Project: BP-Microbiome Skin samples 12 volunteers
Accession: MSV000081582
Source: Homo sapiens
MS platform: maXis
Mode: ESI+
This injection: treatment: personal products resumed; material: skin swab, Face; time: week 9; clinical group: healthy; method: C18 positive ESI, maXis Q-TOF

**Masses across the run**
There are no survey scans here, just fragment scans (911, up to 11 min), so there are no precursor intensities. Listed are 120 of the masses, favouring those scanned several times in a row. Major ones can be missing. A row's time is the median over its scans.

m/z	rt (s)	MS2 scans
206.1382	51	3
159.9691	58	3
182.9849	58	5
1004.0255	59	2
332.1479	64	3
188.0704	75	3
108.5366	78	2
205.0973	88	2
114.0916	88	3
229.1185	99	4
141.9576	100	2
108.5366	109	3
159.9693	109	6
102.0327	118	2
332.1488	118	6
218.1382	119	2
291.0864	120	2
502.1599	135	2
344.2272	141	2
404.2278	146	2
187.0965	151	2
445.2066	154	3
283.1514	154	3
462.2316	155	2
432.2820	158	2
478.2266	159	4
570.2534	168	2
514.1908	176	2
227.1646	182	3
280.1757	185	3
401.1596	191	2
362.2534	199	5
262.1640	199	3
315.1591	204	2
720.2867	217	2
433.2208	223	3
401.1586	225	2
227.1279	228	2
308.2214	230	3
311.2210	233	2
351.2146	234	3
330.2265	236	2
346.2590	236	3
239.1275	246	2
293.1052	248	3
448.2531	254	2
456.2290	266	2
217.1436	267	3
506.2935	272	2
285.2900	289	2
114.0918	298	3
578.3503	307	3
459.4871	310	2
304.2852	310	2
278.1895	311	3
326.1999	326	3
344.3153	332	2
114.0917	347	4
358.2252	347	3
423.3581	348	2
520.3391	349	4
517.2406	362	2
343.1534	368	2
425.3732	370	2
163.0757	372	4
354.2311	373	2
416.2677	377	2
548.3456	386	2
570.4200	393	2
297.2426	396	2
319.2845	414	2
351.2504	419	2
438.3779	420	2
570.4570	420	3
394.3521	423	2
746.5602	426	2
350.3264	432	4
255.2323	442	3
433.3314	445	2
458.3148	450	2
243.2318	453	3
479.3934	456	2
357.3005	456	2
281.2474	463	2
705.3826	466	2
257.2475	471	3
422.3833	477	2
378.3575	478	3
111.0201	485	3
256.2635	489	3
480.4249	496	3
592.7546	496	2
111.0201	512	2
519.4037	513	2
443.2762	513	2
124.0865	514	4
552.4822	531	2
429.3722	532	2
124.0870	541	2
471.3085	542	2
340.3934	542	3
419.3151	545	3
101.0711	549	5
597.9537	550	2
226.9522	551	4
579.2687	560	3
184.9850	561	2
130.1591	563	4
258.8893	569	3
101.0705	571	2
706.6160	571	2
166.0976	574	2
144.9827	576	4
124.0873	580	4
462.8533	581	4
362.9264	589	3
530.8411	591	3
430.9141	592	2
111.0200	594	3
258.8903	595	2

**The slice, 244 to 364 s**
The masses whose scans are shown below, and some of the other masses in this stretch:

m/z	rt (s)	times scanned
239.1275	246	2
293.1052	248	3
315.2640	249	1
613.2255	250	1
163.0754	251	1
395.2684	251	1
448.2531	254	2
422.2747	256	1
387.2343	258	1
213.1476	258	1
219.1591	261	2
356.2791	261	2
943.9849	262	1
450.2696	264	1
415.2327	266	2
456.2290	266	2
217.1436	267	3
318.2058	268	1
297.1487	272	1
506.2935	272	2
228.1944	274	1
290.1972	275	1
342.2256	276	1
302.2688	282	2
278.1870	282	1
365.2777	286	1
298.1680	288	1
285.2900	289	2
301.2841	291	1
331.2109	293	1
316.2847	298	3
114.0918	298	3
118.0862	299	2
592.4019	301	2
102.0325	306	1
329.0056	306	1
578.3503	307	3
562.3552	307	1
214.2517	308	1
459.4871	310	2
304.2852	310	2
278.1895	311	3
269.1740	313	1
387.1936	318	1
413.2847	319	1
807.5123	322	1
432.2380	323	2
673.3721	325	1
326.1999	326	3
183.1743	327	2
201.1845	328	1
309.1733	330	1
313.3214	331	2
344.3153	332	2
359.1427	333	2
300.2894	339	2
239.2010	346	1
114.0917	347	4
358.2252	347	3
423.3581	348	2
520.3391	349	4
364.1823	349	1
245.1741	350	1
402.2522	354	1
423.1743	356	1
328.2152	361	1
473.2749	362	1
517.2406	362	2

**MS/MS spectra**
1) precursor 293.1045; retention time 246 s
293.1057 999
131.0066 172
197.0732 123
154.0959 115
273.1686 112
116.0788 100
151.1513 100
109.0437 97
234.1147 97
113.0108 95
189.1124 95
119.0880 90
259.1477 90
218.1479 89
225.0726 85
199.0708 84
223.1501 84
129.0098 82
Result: Tentative composition C15H18ClN2O2+.

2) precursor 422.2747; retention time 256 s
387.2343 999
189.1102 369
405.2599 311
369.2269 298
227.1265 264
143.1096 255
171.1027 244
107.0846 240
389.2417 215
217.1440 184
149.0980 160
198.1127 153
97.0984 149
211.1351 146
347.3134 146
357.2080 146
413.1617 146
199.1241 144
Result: Tentative composition C21H38F2NO5+. This scan alone may not settle the call.
Fragment ions:
- 107.0846 = C8H11+
- 149.0980 = C7H14FO2+
- 171.1027 = C9H15O3+
- 217.1440 = C11H21O4+
- 227.1265 = C12H19O4+
- 387.2343 = C21H33F2O4+ (H2O + NH3 lost)

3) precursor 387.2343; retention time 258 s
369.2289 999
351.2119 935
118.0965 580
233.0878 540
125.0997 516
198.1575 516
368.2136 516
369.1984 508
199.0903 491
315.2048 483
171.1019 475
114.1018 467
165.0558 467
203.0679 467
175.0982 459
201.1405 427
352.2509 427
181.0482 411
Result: Mass differences fit 2 H2O to 351.2119. Fragments with one fitting formula: 118.0965 C4H12N3O+. Formula: undetermined. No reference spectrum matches.

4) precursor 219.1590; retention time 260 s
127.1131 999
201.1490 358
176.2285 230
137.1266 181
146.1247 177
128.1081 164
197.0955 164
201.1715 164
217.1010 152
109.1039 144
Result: Tentatively the lipid MG 8:0 (C11H22O4, [M+H]+).

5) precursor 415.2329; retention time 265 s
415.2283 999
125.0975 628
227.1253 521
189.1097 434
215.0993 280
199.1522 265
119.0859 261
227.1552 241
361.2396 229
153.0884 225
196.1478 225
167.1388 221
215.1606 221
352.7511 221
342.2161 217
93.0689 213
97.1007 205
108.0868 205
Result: Composition C21H35O8+; not identified further. Possibly formed in the source. Much of the strong signal is not assigned to this ion.

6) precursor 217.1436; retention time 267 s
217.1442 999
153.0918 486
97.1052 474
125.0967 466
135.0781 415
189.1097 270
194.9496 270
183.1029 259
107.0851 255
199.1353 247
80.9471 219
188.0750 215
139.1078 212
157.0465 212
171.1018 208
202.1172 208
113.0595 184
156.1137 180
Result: Ion C11H21O4+, likely [M+H]+ of C11H20O4; structure open.

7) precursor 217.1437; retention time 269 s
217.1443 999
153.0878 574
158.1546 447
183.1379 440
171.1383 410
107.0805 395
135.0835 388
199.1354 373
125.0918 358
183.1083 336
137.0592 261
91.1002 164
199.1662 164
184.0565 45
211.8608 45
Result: Composition C11H21O4+; not identified further. This scan alone may not settle the call.

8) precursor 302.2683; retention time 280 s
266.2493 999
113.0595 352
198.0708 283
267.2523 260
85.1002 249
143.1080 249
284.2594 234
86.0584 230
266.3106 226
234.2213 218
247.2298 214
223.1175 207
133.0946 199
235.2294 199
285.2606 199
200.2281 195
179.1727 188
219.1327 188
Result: Tentative composition C17H36NO3+.

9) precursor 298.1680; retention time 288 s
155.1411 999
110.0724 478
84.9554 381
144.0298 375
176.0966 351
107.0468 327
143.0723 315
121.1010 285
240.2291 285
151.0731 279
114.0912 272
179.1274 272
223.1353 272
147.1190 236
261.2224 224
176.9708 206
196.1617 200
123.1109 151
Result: Mass differences fit C2H5NO2 to 223.1353. Fragments with one fitting formula: 121.1010 C9H13+. Formula: undetermined. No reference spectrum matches.

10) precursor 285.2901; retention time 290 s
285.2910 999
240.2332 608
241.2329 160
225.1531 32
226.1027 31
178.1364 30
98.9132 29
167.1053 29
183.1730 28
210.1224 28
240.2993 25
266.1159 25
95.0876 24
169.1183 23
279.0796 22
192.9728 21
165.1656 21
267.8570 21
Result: Ion C17H37N2O+, likely [M+H]+ of C17H36N2O; structure open.
Fragment ions:
- 183.1730 = C12H23O+
- 240.2332 = C15H30NO+ (C2H7N lost)
- 285.2910 = C17H37N2O+ precursor
Possible structures for C17H36N2O [M+H]+ (probability):
- N-[3-(Dimethylamino)propyl]dodecanamide, CCCCCCCCCCCC(=O)NCCCN(C)C: 0.18
- something else: 0.82

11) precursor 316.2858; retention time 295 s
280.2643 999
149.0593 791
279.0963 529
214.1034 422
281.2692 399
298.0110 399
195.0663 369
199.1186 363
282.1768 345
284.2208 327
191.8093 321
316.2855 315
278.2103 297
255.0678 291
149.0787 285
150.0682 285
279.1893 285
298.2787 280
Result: Tentative composition C18H38NO3+. Much of the strong signal is not assigned to this ion.

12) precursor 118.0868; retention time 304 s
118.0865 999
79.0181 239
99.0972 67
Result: Tentative composition C5H12NO2+. This scan alone may not settle the call.

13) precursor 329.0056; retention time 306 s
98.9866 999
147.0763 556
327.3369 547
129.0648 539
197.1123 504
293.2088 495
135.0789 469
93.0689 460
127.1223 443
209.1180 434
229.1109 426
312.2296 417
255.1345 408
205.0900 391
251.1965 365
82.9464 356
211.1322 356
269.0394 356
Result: Fragments with one fitting formula: 127.1223 C7H15N2+. Formula: undetermined. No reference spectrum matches.

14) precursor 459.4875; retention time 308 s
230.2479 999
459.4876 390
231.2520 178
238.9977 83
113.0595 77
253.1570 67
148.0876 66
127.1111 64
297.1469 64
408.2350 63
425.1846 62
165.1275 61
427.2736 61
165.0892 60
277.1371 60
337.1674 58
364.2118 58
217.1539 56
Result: Tentative composition C28H63N2O2+. This scan alone may not settle the call.
Fragment ions:
- 127.1111 = C8H15O+
- 230.2479 = C14H32NO+
- 459.4876 = C28H63N2O2+ precursor

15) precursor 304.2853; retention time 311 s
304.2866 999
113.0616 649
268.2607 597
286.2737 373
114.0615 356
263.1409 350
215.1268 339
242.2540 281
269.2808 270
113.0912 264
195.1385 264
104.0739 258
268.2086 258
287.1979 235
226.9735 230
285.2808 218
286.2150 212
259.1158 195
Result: Tentative composition C17H38NO3+. This scan alone may not settle the call. Much of the strong signal is not assigned to this ion.

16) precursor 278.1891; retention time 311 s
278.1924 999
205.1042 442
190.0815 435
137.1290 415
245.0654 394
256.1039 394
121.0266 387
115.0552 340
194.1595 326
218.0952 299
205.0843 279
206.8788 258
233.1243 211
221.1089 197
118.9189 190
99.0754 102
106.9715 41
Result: Tentative composition C20H24N+. This scan alone may not settle the call. Much of the strong signal is not assigned to this ion.

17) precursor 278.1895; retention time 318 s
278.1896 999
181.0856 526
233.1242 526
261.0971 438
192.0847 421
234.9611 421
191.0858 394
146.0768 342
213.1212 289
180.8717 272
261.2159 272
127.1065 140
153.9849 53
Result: Tentative composition C20H24N+. This scan alone may not settle the call. Much of the strong signal is not assigned to this ion.

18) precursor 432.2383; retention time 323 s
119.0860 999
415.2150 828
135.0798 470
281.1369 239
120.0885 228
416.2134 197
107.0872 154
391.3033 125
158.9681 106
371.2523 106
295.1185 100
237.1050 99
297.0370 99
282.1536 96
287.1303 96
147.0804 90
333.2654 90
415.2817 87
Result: Tentative composition C24H34NO6+.
Fragment ions:
- 119.0860 = C9H11+
- 135.0798 = C9H11O+
- 147.0804 = C10H11O+
- 281.1369 = C15H21O5+
- 295.1185 = C15H19O6+

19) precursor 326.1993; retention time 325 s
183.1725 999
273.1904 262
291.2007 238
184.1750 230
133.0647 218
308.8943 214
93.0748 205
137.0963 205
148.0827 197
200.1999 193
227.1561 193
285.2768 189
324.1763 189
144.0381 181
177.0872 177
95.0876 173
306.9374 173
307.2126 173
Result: Tentative composition C14H32NO5S+. This ion alone may not settle the call. Much of the strong signal is not assigned to this ion.

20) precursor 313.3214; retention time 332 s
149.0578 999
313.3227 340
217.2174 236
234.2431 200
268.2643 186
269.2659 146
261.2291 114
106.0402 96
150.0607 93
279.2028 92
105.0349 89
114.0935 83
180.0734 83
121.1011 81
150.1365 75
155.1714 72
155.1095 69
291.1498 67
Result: Composition C19H41N2O+; not identified further. This scan alone may not settle the call. Much of the strong signal is not assigned to this ion.

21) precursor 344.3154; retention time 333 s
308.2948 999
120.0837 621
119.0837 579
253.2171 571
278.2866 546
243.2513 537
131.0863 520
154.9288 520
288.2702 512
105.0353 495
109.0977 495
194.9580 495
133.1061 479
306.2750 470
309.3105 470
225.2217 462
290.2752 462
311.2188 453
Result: Composition C20H42NO3+; not identified further. Much of the strong signal is not assigned to this ion.

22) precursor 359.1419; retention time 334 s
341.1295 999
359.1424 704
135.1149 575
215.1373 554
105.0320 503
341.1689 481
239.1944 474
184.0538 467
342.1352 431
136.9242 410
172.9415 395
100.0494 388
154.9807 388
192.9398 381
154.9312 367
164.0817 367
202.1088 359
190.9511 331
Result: Mass differences fit H2O to 341.1295. Fragments with one fitting formula: 100.0494 C3H6N3O+. Formula: undetermined. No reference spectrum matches.

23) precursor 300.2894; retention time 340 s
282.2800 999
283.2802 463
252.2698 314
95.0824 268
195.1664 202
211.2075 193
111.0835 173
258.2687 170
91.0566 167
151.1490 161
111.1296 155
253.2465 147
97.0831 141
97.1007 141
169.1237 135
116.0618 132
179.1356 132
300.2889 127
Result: Ion C18H38NO2+, likely [M+H]+ of C18H37NO2; structure open. Much of the strong signal is not assigned to this ion.

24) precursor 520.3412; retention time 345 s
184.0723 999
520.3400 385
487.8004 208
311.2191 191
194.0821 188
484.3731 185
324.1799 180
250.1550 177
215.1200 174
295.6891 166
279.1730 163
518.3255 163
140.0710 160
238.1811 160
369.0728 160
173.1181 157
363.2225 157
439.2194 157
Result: Tentative composition C26H51NO7P+.
Fragment ions:
- 140.0710 = C7H10NO2+
- 173.1181 = C9H17O3+
- 184.0723 = C5H15NO4P+
- 194.0821 = C10H12NO3+
- 238.1811 = C14H24NO2+
- 250.1550 = C11H25NO3P+
- 311.2191 = C18H31O4+
- 520.3400 = C26H51NO7P+ precursor

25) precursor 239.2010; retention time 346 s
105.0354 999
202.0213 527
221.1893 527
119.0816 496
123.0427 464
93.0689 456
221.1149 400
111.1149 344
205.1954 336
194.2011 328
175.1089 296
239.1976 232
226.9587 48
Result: Tentative composition C15H27O2+.

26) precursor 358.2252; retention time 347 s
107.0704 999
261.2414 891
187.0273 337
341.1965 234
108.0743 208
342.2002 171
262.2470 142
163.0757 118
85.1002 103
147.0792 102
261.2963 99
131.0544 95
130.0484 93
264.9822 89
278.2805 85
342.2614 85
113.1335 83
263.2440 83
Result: Tentatively 2-(2-undecoxyethoxy)ethyl hydrogen sulfate, CCCCCCCCCCCOCCOCCOS(=O)(=O)O or a related isomer (C15H32O6S, [M+NH4]+). Likely class: Organic sulfuric acids and derivatives. This scan alone may not settle the call.
Fragment ions:
- 85.1002 = C6H13+
- 107.0704 = C4H11O3+
- 113.1335 = C8H17+
- 147.0792 = C10H11O+
- 163.0757 = C10H11O2+
- 187.0273 = C4H11O6S+
- 261.2414 = C15H33O3+ (H3NO3S lost)
- 341.1965 = C15H33O6S+ (NH3 lost)

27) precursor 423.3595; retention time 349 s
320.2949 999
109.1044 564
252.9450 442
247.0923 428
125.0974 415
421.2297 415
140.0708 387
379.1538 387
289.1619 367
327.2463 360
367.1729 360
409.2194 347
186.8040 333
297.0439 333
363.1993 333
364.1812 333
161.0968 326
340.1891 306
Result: Tentative composition C25H47N2O3+. This scan alone may not settle the call. Much of the strong signal is not assigned to this ion.

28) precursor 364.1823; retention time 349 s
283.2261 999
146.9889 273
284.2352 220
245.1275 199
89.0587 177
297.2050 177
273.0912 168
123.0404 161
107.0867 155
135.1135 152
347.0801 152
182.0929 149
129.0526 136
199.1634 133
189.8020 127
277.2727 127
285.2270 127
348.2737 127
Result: Fragments with one fitting formula: 107.0867 C8H11+, 89.0587 C4H9O2+. Possible markers: 89.0587 (polyethylene glycol unit). Formula: undetermined. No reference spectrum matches.

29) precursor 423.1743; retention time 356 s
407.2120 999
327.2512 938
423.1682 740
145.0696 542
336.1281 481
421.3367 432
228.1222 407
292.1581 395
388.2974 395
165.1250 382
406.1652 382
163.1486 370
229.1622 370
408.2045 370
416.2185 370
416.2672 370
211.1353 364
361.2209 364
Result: Fragments with one fitting formula: 163.1486 C12H19+. Formula: undetermined. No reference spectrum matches.

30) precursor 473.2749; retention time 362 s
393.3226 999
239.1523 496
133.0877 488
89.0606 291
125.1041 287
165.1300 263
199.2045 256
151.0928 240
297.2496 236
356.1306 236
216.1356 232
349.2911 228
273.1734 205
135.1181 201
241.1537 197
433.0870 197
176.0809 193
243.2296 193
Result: Fragments with one fitting formula: 135.1181 C10H15+, 89.0606 C4H9O2+. Possible markers: 89.0606 (polyethylene glycol unit). Formula: undetermined. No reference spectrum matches.

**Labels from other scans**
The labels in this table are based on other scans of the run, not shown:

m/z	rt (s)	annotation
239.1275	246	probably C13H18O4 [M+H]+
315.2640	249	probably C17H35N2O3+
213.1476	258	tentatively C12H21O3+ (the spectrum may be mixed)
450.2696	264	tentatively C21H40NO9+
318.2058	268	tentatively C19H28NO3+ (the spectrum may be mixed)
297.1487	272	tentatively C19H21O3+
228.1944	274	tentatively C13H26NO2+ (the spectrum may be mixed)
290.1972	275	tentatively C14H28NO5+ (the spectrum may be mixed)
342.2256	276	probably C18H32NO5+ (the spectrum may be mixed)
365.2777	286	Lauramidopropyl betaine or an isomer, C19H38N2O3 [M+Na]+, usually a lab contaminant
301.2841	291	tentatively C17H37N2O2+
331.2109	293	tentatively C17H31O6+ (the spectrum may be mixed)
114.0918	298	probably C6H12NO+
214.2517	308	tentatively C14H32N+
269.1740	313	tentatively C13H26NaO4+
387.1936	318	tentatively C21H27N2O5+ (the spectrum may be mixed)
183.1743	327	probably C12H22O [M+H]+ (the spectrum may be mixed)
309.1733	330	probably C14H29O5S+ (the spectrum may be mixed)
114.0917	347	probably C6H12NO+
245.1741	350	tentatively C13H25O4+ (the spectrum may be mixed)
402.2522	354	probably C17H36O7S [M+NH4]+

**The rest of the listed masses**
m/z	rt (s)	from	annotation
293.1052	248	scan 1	tentatively C15H18ClN2O2+
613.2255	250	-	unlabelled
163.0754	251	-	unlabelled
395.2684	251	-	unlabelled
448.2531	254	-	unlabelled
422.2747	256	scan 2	tentatively C21H38F2NO5+
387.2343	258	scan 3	unlabelled
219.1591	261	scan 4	tentatively MG 8:0, C11H22O4 [M+H]+
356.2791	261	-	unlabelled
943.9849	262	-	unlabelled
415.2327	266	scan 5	probably C21H35O8+ (the spectrum may be mixed)
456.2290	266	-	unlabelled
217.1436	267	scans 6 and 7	probably C11H20O4 [M+H]+
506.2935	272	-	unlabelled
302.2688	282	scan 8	tentatively C17H36NO3+
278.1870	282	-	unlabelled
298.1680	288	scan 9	unlabelled
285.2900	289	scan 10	probably C17H36N2O [M+H]+
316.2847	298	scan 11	tentatively C18H38NO3+ (the spectrum may be mixed)
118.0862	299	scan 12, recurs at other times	tentatively C5H12NO2+ (perhaps background, or a peak's tail)
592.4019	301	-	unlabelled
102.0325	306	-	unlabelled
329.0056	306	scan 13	unlabelled
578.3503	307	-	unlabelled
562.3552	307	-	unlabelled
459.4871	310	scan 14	tentatively C28H63N2O2+
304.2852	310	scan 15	tentatively C17H38NO3+ (the spectrum may be mixed)
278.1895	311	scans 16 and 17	tentatively C20H24N+ (the spectrum may be mixed)
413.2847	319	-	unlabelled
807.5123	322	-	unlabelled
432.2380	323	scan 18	tentatively C24H34NO6+
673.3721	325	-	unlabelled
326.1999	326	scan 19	tentatively C14H32NO5S+ (the spectrum may be mixed)
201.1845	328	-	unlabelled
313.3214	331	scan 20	probably C19H41N2O+ (the spectrum may be mixed)
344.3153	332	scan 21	probably C20H42NO3+ (the spectrum may be mixed)
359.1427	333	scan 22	unlabelled
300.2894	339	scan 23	probably C18H37NO2 [M+H]+ (the spectrum may be mixed)
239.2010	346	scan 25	tentatively C15H27O2+
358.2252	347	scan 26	tentatively 2-(2-undecoxyethoxy)ethyl hydrogen sulfate or an isomer, C15H32O6S [M+NH4]+, usually a lab contaminant
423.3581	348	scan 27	tentatively C25H47N2O3+ (the spectrum may be mixed)
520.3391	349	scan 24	tentatively C26H51NO7P+
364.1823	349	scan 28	unlabelled
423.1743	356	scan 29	unlabelled
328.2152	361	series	probably a PEG-type polymer or detergent, one of a series with steps of C2H4O
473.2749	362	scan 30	unlabelled
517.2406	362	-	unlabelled